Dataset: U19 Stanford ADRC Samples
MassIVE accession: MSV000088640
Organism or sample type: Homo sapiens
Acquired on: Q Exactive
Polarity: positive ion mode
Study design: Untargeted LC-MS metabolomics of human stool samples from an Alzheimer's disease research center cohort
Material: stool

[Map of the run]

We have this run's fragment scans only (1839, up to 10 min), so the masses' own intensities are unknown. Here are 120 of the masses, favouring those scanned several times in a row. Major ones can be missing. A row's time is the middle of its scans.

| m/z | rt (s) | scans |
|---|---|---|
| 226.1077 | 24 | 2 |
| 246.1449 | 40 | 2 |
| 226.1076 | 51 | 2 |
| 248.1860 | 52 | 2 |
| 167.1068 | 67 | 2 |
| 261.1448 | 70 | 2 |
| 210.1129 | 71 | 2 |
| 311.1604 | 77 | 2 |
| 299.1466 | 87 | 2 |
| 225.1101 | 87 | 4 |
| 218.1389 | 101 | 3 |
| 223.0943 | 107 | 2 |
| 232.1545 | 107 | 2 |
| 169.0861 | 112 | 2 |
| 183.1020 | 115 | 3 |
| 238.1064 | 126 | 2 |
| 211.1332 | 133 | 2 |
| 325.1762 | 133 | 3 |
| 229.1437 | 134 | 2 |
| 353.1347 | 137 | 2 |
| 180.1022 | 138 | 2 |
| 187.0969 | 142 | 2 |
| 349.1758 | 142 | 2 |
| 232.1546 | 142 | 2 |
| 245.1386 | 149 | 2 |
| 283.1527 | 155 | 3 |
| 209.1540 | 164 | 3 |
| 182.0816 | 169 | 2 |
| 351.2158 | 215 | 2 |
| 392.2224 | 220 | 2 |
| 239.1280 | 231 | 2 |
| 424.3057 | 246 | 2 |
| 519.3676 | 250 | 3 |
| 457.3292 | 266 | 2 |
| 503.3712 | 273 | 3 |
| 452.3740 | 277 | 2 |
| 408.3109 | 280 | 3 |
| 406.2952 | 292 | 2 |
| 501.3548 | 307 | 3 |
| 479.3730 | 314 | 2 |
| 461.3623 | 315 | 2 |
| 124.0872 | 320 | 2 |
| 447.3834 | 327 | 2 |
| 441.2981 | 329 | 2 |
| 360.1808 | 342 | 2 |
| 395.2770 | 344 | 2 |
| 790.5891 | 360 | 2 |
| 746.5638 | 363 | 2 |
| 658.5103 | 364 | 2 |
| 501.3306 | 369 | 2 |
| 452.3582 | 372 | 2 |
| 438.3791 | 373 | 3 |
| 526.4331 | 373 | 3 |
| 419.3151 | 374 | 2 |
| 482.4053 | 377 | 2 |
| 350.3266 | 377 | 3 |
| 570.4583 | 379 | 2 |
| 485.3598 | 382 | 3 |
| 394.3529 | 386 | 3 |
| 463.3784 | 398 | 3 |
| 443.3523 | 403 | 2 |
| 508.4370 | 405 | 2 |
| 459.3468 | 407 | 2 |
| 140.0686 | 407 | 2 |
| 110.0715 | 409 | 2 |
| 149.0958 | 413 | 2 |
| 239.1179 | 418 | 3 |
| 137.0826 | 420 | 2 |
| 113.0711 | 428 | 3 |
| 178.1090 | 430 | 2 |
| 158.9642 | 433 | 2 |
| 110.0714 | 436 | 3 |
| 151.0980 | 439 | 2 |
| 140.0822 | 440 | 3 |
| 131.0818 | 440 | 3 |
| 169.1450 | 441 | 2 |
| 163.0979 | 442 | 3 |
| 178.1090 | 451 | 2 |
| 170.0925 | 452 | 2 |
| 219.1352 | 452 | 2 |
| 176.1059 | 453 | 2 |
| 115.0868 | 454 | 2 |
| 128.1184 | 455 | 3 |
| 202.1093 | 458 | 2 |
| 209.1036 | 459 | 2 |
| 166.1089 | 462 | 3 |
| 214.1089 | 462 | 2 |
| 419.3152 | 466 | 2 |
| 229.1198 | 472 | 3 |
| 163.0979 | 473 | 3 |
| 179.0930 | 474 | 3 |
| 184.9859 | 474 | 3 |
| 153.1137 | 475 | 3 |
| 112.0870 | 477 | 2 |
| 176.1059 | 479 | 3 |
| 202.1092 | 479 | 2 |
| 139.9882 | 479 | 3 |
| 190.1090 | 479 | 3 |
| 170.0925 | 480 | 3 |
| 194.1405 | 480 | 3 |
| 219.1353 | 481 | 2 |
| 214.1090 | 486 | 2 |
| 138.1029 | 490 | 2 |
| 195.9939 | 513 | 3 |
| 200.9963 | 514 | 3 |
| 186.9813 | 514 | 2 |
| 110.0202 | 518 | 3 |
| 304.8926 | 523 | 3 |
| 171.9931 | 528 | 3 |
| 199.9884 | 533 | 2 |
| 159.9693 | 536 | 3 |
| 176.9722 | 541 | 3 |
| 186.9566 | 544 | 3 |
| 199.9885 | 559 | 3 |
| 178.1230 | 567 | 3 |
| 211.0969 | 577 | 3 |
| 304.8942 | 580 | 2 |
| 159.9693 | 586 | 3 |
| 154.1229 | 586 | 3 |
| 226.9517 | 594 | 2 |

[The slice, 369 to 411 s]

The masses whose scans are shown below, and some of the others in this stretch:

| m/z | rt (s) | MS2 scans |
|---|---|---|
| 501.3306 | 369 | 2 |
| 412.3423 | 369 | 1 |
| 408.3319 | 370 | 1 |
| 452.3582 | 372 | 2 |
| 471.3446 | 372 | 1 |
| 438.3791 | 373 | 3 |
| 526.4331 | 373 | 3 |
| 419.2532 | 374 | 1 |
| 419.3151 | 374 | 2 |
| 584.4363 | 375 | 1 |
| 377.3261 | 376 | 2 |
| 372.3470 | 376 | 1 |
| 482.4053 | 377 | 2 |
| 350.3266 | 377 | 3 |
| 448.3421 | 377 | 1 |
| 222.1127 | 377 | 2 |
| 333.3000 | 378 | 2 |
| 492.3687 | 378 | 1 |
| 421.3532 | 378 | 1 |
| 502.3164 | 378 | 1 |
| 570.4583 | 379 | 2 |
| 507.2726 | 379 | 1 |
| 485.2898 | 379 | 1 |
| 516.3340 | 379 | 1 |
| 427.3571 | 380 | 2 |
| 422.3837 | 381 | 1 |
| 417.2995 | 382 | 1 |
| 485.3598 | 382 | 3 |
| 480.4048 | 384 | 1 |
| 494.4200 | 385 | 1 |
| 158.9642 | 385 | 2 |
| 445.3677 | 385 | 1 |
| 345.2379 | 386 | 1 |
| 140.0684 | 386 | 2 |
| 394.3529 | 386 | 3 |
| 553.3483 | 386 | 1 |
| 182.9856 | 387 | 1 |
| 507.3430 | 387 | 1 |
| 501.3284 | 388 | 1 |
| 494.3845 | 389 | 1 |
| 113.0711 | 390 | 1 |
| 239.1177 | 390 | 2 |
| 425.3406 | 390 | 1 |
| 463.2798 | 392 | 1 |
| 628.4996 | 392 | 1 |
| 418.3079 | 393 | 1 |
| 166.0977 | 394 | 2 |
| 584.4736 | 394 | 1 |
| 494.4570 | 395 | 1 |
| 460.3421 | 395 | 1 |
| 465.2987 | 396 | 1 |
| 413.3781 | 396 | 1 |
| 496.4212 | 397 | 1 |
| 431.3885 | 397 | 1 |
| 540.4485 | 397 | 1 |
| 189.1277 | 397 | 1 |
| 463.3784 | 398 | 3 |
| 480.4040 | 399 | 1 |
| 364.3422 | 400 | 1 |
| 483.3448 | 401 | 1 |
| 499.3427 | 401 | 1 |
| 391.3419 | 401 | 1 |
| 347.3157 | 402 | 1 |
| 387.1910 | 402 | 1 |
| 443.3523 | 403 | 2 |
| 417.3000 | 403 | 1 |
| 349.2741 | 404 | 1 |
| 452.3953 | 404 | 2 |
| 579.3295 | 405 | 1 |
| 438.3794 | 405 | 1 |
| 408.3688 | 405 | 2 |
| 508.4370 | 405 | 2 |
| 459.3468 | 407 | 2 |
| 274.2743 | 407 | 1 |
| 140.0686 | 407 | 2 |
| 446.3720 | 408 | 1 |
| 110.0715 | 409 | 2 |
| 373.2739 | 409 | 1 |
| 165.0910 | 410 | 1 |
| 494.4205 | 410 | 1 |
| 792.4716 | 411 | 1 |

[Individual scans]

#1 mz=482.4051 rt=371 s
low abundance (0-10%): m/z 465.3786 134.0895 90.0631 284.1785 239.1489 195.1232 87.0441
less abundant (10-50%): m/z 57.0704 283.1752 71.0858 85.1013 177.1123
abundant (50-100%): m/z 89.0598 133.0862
Likely formula C25H52O7 ([M+NH4]+, ion C25H56NO7+). Class: Organooxygen compounds.
Peak assignments:
  m/z 465.3786 C25H53O7+ (loss of NH3)
  m/z 283.1752 C12H27O7+ (loss of C13H29N)
  m/z 85.1013 C6H13+
  m/z 71.0858 C5H11+
  m/z 57.0704 C4H9+

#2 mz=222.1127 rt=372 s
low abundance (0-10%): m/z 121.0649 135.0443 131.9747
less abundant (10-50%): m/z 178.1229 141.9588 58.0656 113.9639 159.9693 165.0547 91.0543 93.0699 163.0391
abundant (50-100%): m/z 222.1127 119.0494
Composition C12H16NO3+; not identified further.
Peak assignments:
  m/z 222.1127 C12H16NO3+ (precursor)
  m/z 178.1229 C11H16NO+ (loss of CO2)
  m/z 165.0547 C9H9O3+ (loss of C3H7N)
  m/z 163.0391 C9H7O3+ (loss of C3H9N)
  m/z 135.0443 C8H7O2+ (loss of C4H9NO)
  m/z 121.0649 C8H9O+ (loss of C4H7NO2)
  m/z 119.0494 C8H7O+ (loss of C4H9NO2)
  m/z 93.0699 C7H9+ (loss of C5H7NO3)
  m/z 91.0543 C7H7+ (loss of C5H9NO3)
  m/z 58.0656 C3H8N+ (loss of C9H8O3)

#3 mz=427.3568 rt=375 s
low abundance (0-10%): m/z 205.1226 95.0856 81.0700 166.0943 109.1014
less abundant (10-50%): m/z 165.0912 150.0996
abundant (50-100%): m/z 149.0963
Composition C29H47O2+; not identified further.
Peak assignments:
  m/z 165.0912 C10H13O2+
  m/z 149.0963 C10H13O+
Candidates for C29H46O2 [M+H]+, with the chance of each:
  0.39 CC(C)=CCCC(C)=CCCC(C)CCCC1(C)CCc2c(C)c(O)c(C)c(C)c2O1
  0.14 CC(C)=CCCC(C)=CCCC(C)=CCCC(C)CCc1c(C)c(O)c(C)c(C)c1O
  0.47 not listed

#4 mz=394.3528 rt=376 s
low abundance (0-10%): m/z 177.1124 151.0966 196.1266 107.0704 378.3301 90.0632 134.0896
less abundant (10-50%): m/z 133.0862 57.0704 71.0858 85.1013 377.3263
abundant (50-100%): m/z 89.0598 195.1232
Likely formula C21H44O5 ([M+NH4]+, ion C21H48NO5+). Class: Organooxygen compounds.
Peak assignments:
  m/z 377.3263 C21H45O5+ (loss of NH3)
  m/z 195.1232 C8H19O5+ (loss of C13H29N)
  m/z 151.0966 C6H15O4+
  m/z 107.0704 C4H11O3+
  m/z 85.1013 C6H13+
  m/z 71.0858 C5H11+
  m/z 57.0704 C4H9+

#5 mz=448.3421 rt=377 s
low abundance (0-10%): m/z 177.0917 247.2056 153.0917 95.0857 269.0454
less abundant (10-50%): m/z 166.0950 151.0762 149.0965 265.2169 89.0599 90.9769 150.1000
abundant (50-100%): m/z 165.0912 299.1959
Composition C27H46NO4+; not identified further.
Peak assignments:
  m/z 265.2169 C17H29O2+ (loss of C10H17NO2)
  m/z 247.2056 C17H27O+
  m/z 177.0917 C11H13O2+
  m/z 165.0912 C10H13O2+
  m/z 153.0917 C9H13O2+
  m/z 151.0762 C9H11O2+
  m/z 149.0965 C10H13O+
  m/z 95.0857 C7H11+

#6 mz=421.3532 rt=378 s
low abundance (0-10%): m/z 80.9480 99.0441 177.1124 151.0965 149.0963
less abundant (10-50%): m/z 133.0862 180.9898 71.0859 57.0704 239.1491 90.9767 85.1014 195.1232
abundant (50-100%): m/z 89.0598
Likely formula C23H48O6 ([M+H]+, ion C23H49O6+).
Peak assignments:
  m/z 239.1491 C10H23O6+ (loss of C13H26)
  m/z 195.1232 C8H19O5+
  m/z 151.0965 C6H15O4+
  m/z 149.0963 C10H13O+
  m/z 99.0441 C5H7O2+
  m/z 85.1014 C6H13+
  m/z 71.0859 C5H11+
  m/z 57.0704 C4H9+
Candidates for C23H48O6 [M+H]+, with the chance of each:
  0.48 2-[2-[2-[2-(2-tridecoxyethoxy)ethoxy]ethoxy]ethoxy]ethanol, CCCCCCCCCCCCCOCCOCCOCCOCCOCCO
  0.52 not listed

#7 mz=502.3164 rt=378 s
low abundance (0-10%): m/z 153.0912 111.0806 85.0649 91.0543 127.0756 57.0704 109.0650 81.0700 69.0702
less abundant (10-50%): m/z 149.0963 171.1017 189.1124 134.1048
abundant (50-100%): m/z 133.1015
Level 3: C29H40O6 | [M+NH4]+ | CCCc1ccc(C2OC(C(O)CO)C3OC(c4ccc(CCC)cc4)OC(CCC)C3O2)cc1 or isomer.
Peak assignments:
  m/z 189.1124 C9H17O4+
  m/z 171.1017 C9H15O3+
  m/z 153.0912 C9H13O2+
  m/z 149.0963 C10H13O+
  m/z 133.1015 C10H13+
  m/z 109.0650 C7H9O+
  m/z 91.0543 C7H7+
  m/z 85.0649 C5H9O+

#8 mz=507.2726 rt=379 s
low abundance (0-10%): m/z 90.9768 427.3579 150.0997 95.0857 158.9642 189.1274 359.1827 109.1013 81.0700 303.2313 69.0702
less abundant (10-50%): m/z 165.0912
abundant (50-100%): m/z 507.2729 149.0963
Comes out with scan 7, and the two masses fit one molecule, C29H40O6, as [M+NH4]+ there and [M+Na]+ here. [M+Na]+ of C29H40O6, probably CCCc1ccc(C2OC(C(O)CO)C3OC(c4ccc(CCC)cc4)OC(CCC)C3O2)cc1. Class: Benzene and substituted derivatives. Another ion of the same compound would help confirm this.
Peak assignments:
  m/z 507.2729 C29H40NaO6+ (precursor)
  m/z 165.0912 C10H13O2+
  m/z 149.0963 C10H13O+

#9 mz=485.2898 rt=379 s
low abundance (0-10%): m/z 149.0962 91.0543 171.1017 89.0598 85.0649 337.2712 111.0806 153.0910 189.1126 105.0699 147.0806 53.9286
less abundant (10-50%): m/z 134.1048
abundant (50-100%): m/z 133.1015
Elutes with scan 8, and together they fit one molecule, C29H40O6, as [M+Na]+ there and [M+H]+ here. C29H40O6, [M+H]+: CCCc1ccc(C2OC(C(O)CO)C3OC(c4ccc(CCC)cc4)OC(CCC)C3O2)cc1 or an isomer (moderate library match). Belongs to Benzenoids > Benzene and substituted derivatives.
Peak assignments:
  m/z 153.0910 C9H13O2+
  m/z 149.0962 C10H13O+
  m/z 147.0806 C10H11O+
  m/z 133.1015 C10H13+
  m/z 111.0806 C7H11O+
  m/z 105.0699 C8H9+
  m/z 91.0543 C7H7+

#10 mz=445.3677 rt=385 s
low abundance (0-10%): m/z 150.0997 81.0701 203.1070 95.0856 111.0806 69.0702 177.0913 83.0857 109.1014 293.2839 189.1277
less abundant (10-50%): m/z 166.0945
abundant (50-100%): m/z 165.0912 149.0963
Composition C29H49O3+; not identified further. Class: Prenol lipids.
Peak assignments:
  m/z 203.1070 C13H15O2+
  m/z 165.0912 C10H13O2+
  m/z 149.0963 C10H13O+
  m/z 111.0806 C7H11O+
  m/z 95.0856 C7H11+
  m/z 81.0701 C6H9+
  m/z 69.0702 C5H9+

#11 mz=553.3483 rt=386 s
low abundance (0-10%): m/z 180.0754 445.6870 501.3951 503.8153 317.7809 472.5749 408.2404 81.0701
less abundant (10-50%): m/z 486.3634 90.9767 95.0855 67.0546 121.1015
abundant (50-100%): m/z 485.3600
Tentative composition C29H49N2O8+.
Peak assignments:
  m/z 121.1015 C9H13+
  m/z 95.0855 C7H11+
  m/z 81.0701 C6H9+
  m/z 67.0546 C5H7+

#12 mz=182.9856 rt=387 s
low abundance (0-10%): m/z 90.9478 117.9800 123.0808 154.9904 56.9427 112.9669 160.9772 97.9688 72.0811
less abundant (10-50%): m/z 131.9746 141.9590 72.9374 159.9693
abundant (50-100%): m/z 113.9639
Likely inorganic or metal-containing ion.

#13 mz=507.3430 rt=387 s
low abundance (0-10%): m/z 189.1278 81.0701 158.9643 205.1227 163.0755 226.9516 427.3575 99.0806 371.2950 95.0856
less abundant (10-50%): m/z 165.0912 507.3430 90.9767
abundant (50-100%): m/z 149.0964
Small ions: 149.0964 C10H13O+, 99.0806 C6H11O+, 81.0701 C6H9+. Tentative formulas, best first: C28H47N2O6+ 0.44. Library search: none.

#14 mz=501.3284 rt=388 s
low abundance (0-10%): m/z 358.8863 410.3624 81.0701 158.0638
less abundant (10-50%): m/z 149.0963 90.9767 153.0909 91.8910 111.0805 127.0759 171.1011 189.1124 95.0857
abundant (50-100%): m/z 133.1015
Small ions: 149.0963 C10H13O+, 133.1015 C10H13+, 127.0759 C7H11O2+, 111.0805 C7H11O+, 95.0857 C7H11+, 81.0701 C6H9+. Tentative formulas, best first: C23H49O11+ 0.18. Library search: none.

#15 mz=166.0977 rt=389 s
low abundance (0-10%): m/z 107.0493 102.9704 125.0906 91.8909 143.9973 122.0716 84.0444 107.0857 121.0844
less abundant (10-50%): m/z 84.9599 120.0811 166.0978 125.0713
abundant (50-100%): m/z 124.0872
Likely formula C8H11N3O ([M+H]+, ion C8H12N3O+).
Peak assignments:
  m/z 166.0978 C8H12N3O+ (precursor)
  m/z 125.0713 C6H9N2O+ (loss of C2H3N)
  m/z 124.0872 C6H10N3+ (loss of C2H2O)
  m/z 107.0493 C7H7O+ (loss of CH5N3)

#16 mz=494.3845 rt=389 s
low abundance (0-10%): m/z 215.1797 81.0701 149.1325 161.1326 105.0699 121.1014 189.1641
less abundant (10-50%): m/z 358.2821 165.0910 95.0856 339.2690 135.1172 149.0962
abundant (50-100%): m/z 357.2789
Likely formula C29H48O5 ([M+NH4]+, ion C29H52NO5+). Much of the strong signal is not assigned to this ion.

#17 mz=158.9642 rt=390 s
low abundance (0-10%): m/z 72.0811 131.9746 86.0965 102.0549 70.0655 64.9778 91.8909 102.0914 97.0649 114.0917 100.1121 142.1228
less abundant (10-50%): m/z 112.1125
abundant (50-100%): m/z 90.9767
Likely salt cluster ion. A better scan would help confirm this.

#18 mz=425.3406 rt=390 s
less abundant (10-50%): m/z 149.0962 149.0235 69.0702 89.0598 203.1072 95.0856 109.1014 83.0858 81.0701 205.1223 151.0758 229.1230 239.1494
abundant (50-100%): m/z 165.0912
Tentative composition C29H45O2+. Another ion of the same compound would help confirm this.
Peak assignments:
  m/z 229.1230 C15H17O2+ (loss of C14H28)
  m/z 205.1223 C13H17O2+
  m/z 203.1072 C13H15O2+
  m/z 165.0912 C10H13O2+
  m/z 151.0758 C9H11O2+
  m/z 149.0962 C10H13O+
  m/z 109.1014 C8H13+
  m/z 95.0856 C7H11+
  m/z 83.0858 C6H11+
  m/z 81.0701 C6H9+
  m/z 69.0702 C5H9+

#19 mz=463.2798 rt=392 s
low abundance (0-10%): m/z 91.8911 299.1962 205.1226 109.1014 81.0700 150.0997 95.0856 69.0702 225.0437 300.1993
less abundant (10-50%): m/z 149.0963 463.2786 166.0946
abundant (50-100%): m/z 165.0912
Small ions: 149.0963 C10H13O+. Tentative formulas, best first: C25H39N2O6+ 0.21. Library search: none.

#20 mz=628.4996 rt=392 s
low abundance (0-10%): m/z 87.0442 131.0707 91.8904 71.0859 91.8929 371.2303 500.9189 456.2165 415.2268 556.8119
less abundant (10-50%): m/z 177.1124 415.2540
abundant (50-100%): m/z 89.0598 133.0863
Tentatively CCCCCCCCCCCCCCOCCOCCOCCOCCOCCOCCOCCOCCOCCO or a related isomer (C32H66O10, [M+NH4]+). Class: Organooxygen compounds.
Peak assignments:
  m/z 415.2540 C18H39O10+
  m/z 177.1124 C8H17O4+
  m/z 133.0863 C6H13O3+
  m/z 131.0707 C6H11O3+
  m/z 89.0598 C4H9O2+
  m/z 87.0442 C4H7O2+

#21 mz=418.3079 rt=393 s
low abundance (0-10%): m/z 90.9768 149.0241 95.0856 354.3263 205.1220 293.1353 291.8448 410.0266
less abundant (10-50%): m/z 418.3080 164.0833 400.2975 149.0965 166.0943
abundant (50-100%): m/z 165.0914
Losses from the precursor: H2O to 400.2975. Tentative formulas, best first: C24H40N3O3+ 0.51; C22H45NO4P+ 0.36. If right, neutral C24H39N3O3, [M+H]+. Assuming C24H40N3O3+: peaks explained: 400.2975 C24H38N3O2+, 205.1220 C13H17O2+, 165.0914 C10H13O2+, 149.0965 C10H13O+, 149.0241 C8H5O3+, 95.0856 C7H11+. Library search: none.

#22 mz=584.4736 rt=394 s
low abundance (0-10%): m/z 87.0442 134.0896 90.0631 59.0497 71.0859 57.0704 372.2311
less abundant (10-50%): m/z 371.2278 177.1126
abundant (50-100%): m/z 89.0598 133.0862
Tentatively CCCCCCCCCCCCCCOCCOCCOCCOCCOCCOCCOCCOCCO or a related isomer (C30H62O9, [M+NH4]+). Class: Organooxygen compounds.
Peak assignments:
  m/z 371.2278 C16H35O9+
  m/z 177.1126 C8H17O4+
  m/z 133.0862 C6H13O3+
  m/z 89.0598 C4H9O2+

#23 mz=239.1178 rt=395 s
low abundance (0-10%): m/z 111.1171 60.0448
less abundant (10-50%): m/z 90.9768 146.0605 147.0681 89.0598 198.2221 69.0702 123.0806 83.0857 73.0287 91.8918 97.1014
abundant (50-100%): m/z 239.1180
Tentative composition C15H15N2O+. This spectrum alone may not be enough to confirm it.

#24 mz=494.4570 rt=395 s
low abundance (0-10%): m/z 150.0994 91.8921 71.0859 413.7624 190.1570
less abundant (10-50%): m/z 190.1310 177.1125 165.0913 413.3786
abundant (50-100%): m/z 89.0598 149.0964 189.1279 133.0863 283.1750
Likely formula C31H56O3 ([M+NH4]+, ion C31H60NO3+).
Peak assignments:
  m/z 413.3786 C29H49O+
  m/z 189.1279 C13H17O+
  m/z 165.0913 C10H13O2+
  m/z 149.0964 C10H13O+
  m/z 71.0859 C5H11+

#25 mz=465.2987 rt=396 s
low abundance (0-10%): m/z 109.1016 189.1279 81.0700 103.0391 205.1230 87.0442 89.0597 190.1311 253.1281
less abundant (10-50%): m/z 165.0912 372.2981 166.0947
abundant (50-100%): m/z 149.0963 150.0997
Likely formula C28H42O4 ([M+Na]+, ion C28H42NaO4+). Another ion of the same compound would help confirm this.
Peak assignments:
  m/z 205.1230 C13H17O2+
  m/z 189.1279 C13H17O+
  m/z 165.0912 C10H13O2+
  m/z 149.0963 C10H13O+
  m/z 109.1016 C8H13+
  m/z 103.0391 C4H7O3+
  m/z 87.0442 C4H7O2+
  m/z 81.0700 C6H9+

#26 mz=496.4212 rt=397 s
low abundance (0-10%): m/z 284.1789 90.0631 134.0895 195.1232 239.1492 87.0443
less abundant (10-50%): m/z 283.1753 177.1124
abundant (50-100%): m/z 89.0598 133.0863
Likely formula C26H54O7 ([M+NH4]+, ion C26H58NO7+). Class: Organooxygen compounds.
Peak assignments:
  m/z 283.1753 C12H27O7+

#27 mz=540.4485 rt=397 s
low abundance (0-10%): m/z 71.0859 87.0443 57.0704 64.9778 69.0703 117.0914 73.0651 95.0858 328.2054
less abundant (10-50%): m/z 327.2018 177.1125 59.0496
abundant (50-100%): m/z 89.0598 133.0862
Tentatively CCCCCCCCCCCCCCOCCOCCOCCOCCOCCOCCOCCO or a related isomer (C28H58O8, [M+NH4]+). Class: Organooxygen compounds.
Peak assignments:
  m/z 327.2018 C14H31O8+
  m/z 117.0914 C6H13O2+
  m/z 87.0443 C4H7O2+
  m/z 73.0651 C4H9O+
  m/z 71.0859 C5H11+
  m/z 69.0703 C5H9+
  m/z 59.0496 C3H7O+
  m/z 57.0704 C4H9+

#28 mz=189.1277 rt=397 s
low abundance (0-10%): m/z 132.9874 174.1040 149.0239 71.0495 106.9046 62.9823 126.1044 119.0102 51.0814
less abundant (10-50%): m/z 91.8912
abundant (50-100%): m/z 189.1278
Tentative composition C13H17O+. A better scan would help confirm this.

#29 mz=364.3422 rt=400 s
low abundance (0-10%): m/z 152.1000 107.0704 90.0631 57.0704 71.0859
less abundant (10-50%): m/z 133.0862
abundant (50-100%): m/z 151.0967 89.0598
Tentatively 2-[2-(2-tetradecoxyethoxy)ethoxy]ethanol, CCCCCCCCCCCCCCOCCOCCOCCO or a related isomer (C20H42O4, [M+NH4]+).
Peak assignments:
  m/z 151.0967 C6H15O4+
  m/z 107.0704 C4H11O3+

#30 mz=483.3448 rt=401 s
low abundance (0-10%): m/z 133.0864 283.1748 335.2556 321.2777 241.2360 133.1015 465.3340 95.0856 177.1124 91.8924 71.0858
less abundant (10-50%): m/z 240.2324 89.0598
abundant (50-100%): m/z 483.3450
Likely formula C29H48O4 ([M+Na]+, ion C29H48NaO4+). Class: Prenol lipids. Another ion of the same compound would help confirm this.
Peak assignments:
  m/z 483.3450 C29H48NaO4+ (precursor)
  m/z 465.3340 C29H46NaO3+ (loss of H2O)
  m/z 335.2556 C19H36NaO3+ (loss of C10H12O)
  m/z 321.2777 C19H38NaO2+ (loss of C10H10O2)
  m/z 133.1015 C10H13+
  m/z 95.0856 C7H11+
  m/z 71.0858 C5H11+

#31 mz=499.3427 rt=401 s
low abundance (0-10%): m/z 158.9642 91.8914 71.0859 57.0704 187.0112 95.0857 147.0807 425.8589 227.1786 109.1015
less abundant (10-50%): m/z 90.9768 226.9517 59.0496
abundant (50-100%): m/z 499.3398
Small ions: 109.1015 C8H13+, 95.0857 C7H11+, 71.0859 C5H11+, 59.0496 C3H7O+, 57.0704 C4H9+. No confident formula. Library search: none.

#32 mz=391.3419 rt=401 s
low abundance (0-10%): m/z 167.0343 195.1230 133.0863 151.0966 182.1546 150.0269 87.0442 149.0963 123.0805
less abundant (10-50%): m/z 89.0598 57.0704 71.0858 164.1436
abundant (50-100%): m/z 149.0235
Tentative composition C22H47O5+.

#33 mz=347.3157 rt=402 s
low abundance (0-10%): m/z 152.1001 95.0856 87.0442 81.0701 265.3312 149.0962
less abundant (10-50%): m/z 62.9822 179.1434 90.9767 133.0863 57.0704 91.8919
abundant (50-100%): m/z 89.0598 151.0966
Tentatively 2-[2-(2-tetradecoxyethoxy)ethoxy]ethanol, CCCCCCCCCCCCCCOCCOCCOCCO or a related isomer (C20H42O4, [M+H]+). Class: Organooxygen compounds.
Peak assignments:
  m/z 179.1434 C12H19O+
  m/z 151.0966 C6H15O4+ (loss of C14H28)
  m/z 95.0856 C7H11+
  m/z 87.0442 C4H7O2+
  m/z 81.0701 C6H9+
  m/z 57.0704 C4H9+

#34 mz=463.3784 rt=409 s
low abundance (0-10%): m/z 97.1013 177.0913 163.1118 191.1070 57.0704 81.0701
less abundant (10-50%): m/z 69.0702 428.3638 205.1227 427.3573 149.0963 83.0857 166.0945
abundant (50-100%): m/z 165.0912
Tentatively Cc1c(C)c2c(c(C)c1O)CCC(C)(CCCC(C)CCCC(C)(O)CCCC(C)(C)O)O2 or a related isomer (C29H50O4, [M+H]+). Class: Prenol lipids.
Peak assignments:
  m/z 427.3573 C29H47O2+ (loss of 2 H2O)
  m/z 205.1227 C13H17O2+
  m/z 191.1070 C12H15O2+
  m/z 177.0913 C11H13O2+
  m/z 165.0912 C10H13O2+
  m/z 163.1118 C11H15O+
  m/z 149.0963 C10H13O+
  m/z 97.1013 C7H13+
  m/z 83.0857 C6H11+
  m/z 81.0701 C6H9+
  m/z 69.0702 C5H9+
  m/z 57.0704 C4H9+
Candidates for C29H50O4 [M+H]+, with the chance of each:
  0.15 Cc1c(C)c2c(c(C)c1O)CCC(C)(CCCC(C)CCCC(C)(O)CCCC(C)(C)O)O2
  0.05 Cc1c(C)c2c(c(C)c1O)CCC(C)(CCCC(C)CC(O)CC(C)CCCC(C)(C)O)O2
  0.80 not listed

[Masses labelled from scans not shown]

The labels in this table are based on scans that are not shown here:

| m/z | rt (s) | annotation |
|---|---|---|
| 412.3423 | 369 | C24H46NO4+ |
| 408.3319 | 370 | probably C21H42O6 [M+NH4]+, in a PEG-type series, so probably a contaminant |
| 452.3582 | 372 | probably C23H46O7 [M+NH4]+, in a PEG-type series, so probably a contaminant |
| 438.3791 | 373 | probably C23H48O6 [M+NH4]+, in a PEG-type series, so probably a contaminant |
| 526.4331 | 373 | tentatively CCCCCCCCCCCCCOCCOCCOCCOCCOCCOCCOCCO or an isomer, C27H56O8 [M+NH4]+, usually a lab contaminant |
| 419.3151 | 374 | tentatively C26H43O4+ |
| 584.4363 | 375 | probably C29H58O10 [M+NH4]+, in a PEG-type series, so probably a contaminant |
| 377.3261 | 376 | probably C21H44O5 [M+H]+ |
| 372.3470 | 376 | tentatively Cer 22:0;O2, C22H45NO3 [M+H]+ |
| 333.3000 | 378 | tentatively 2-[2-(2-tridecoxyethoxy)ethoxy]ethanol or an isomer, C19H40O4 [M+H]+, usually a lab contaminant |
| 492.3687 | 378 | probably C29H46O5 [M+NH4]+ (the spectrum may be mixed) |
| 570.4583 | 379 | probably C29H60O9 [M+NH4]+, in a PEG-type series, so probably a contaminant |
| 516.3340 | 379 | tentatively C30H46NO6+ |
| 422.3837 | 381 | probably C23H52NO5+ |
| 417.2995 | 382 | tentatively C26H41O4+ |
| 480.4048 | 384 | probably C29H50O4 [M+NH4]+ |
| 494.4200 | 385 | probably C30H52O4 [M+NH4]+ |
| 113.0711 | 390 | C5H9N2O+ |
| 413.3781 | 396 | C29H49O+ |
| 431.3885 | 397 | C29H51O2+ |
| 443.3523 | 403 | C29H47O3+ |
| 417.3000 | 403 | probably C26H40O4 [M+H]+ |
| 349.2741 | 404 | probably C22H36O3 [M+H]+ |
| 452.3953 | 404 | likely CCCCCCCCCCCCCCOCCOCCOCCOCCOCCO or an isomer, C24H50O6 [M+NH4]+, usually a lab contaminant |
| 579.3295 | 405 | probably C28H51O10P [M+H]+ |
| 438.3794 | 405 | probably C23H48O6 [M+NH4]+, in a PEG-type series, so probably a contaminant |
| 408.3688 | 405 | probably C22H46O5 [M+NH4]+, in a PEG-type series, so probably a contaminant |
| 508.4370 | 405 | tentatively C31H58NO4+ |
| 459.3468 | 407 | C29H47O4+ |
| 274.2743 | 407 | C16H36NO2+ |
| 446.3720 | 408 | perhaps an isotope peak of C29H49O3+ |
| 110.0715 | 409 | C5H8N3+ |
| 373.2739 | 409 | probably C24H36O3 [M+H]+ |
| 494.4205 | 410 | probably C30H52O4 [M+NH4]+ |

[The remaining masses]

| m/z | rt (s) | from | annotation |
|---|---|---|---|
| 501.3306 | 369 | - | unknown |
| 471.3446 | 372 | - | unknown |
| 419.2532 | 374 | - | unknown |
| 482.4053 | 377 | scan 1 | probably C25H52O7 [M+NH4]+, in a PEG-type series, so probably a contaminant |
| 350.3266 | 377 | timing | probably [M+NH4]+ of the molecule that gives 333.3000 (tentatively 2-[2-(2-tridecoxyethoxy)ethoxy]ethanol or an isomer), usually a lab contaminant |
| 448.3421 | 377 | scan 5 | C27H46NO4+ |
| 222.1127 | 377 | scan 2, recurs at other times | C12H16NO3+ (perhaps background, or a peak's tail) |
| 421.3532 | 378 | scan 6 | probably C23H48O6 [M+H]+ |
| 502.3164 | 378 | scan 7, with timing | probably [M+NH4]+ of the molecule that gives 507.2726 (C29H40O6) |
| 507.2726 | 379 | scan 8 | likely CCCc1ccc(C2OC(C(O)CO)C3OC(c4ccc(CCC)cc4)OC(CCC)C3O2)cc1, C29H40O6 [M+Na]+ |
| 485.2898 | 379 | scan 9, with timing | probably [M+H]+ of the molecule that gives 507.2726 (C29H40O6) |
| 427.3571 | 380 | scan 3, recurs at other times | C29H47O2+ (perhaps background, or a peak's tail) |
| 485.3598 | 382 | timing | probably [M+Na]+ of the molecule that gives 480.4048 (C29H50O4) |
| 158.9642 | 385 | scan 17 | probably a salt cluster ion |
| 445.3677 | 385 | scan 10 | C29H49O3+ |
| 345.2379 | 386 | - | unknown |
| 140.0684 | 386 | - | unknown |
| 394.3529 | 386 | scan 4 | probably C21H44O5 [M+NH4]+, in a PEG-type series, so probably a contaminant |
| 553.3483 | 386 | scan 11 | tentatively C29H49N2O8+ |
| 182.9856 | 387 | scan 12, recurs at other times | probably an inorganic or metal-containing ion (perhaps background, or a peak's tail) |
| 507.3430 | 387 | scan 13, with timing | probably [M+2Na-H]+ of the molecule that gives 480.4048 (C29H50O4) |
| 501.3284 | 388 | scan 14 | unknown |
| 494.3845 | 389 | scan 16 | probably C29H48O5 [M+NH4]+ (the spectrum may be mixed) |
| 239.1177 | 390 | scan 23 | tentatively C15H15N2O+ |
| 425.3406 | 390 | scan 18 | tentatively C29H45O2+ |
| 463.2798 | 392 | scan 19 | unknown |
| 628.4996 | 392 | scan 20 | tentatively CCCCCCCCCCCCCCOCCOCCOCCOCCOCCOCCOCCOCCOCCO or an isomer, C32H66O10 [M+NH4]+, usually a lab contaminant |
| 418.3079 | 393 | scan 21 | unknown |
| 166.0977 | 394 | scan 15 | probably C8H11N3O [M+H]+ |
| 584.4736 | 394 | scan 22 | tentatively CCCCCCCCCCCCCCOCCOCCOCCOCCOCCOCCOCCOCCO or an isomer, C30H62O9 [M+NH4]+, usually a lab contaminant |
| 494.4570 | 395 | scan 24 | probably C31H56O3 [M+NH4]+ |
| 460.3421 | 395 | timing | probably [M+NH4]+ of the molecule that gives 465.2987 (C28H42O4) |
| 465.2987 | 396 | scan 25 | probably C28H42O4 [M+Na]+ |
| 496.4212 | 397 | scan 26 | probably C26H54O7 [M+NH4]+, in a PEG-type series, so probably a contaminant |
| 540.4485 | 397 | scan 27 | tentatively CCCCCCCCCCCCCCOCCOCCOCCOCCOCCOCCOCCO or an isomer, C28H58O8 [M+NH4]+, usually a lab contaminant |
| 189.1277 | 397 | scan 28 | tentatively C13H17O+ |
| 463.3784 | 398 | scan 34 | tentatively Cc1c(C)c2c(c(C)c1O)CCC(C)(CCCC(C)CCCC(C)(O)CCCC(C)(C)O)O2 or an isomer, C29H50O4 [M+H]+ |
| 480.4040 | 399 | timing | probably [M+NH4]+ of the molecule that gives 463.3784 (C29H50O4) |
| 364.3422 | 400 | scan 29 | tentatively 2-[2-(2-tetradecoxyethoxy)ethoxy]ethanol or an isomer, C20H42O4 [M+NH4]+, usually a lab contaminant |
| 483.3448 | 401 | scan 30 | probably C29H48O4 [M+Na]+ |
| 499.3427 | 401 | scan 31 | unknown |
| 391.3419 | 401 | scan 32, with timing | probably [M+H]+ of the molecule that gives 408.3688 (C22H46O5), in a PEG-type series, so probably a contaminant |
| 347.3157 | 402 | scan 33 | tentatively 2-[2-(2-tetradecoxyethoxy)ethoxy]ethanol or an isomer, C20H42O4 [M+H]+, usually a lab contaminant |
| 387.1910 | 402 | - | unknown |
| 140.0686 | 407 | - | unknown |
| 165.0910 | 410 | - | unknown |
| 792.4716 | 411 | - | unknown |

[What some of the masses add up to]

- At 378 s, 2 masses probably come from one molecule, tentatively 2-[2-(2-tridecoxyethoxy)ethoxy]ethanol or an isomer (C19H40O4), usually a lab contaminant: 333.3000 [M+H]+ and 350.3266 [M+NH4]+.
- At 379 s, 3 masses probably come from one molecule, likely CCCc1ccc(C2OC(C(O)CO)C3OC(c4ccc(CCC)cc4)OC(CCC)C3O2)cc1 (C29H40O6): 507.2726 [M+Na]+, 485.2898 [M+H]+ and 502.3164 [M+NH4]+.
- At 384 s, 3 masses probably come from one molecule, C29H50O4: 480.4048 [M+NH4]+, 485.3598 [M+Na]+ and 507.3430 [M+2Na-H]+.
- At 396 s, 2 masses probably come from one molecule, C28H42O4: 465.2987 [M+Na]+ and 460.3421 [M+NH4]+.
- At 398 s, 2 masses probably come from one molecule, tentatively Cc1c(C)c2c(c(C)c1O)CCC(C)(CCCC(C)CCCC(C)(O)CCCC(C)(C)O)O2 or an isomer (C29H50O4): 463.3784 [M+H]+ and 480.4040 [M+NH4]+.
- At 405 s, 2 masses probably come from one molecule, C22H46O5, in a PEG-type series, so probably a contaminant: 408.3688 [M+NH4]+ and 391.3419 [M+H]+.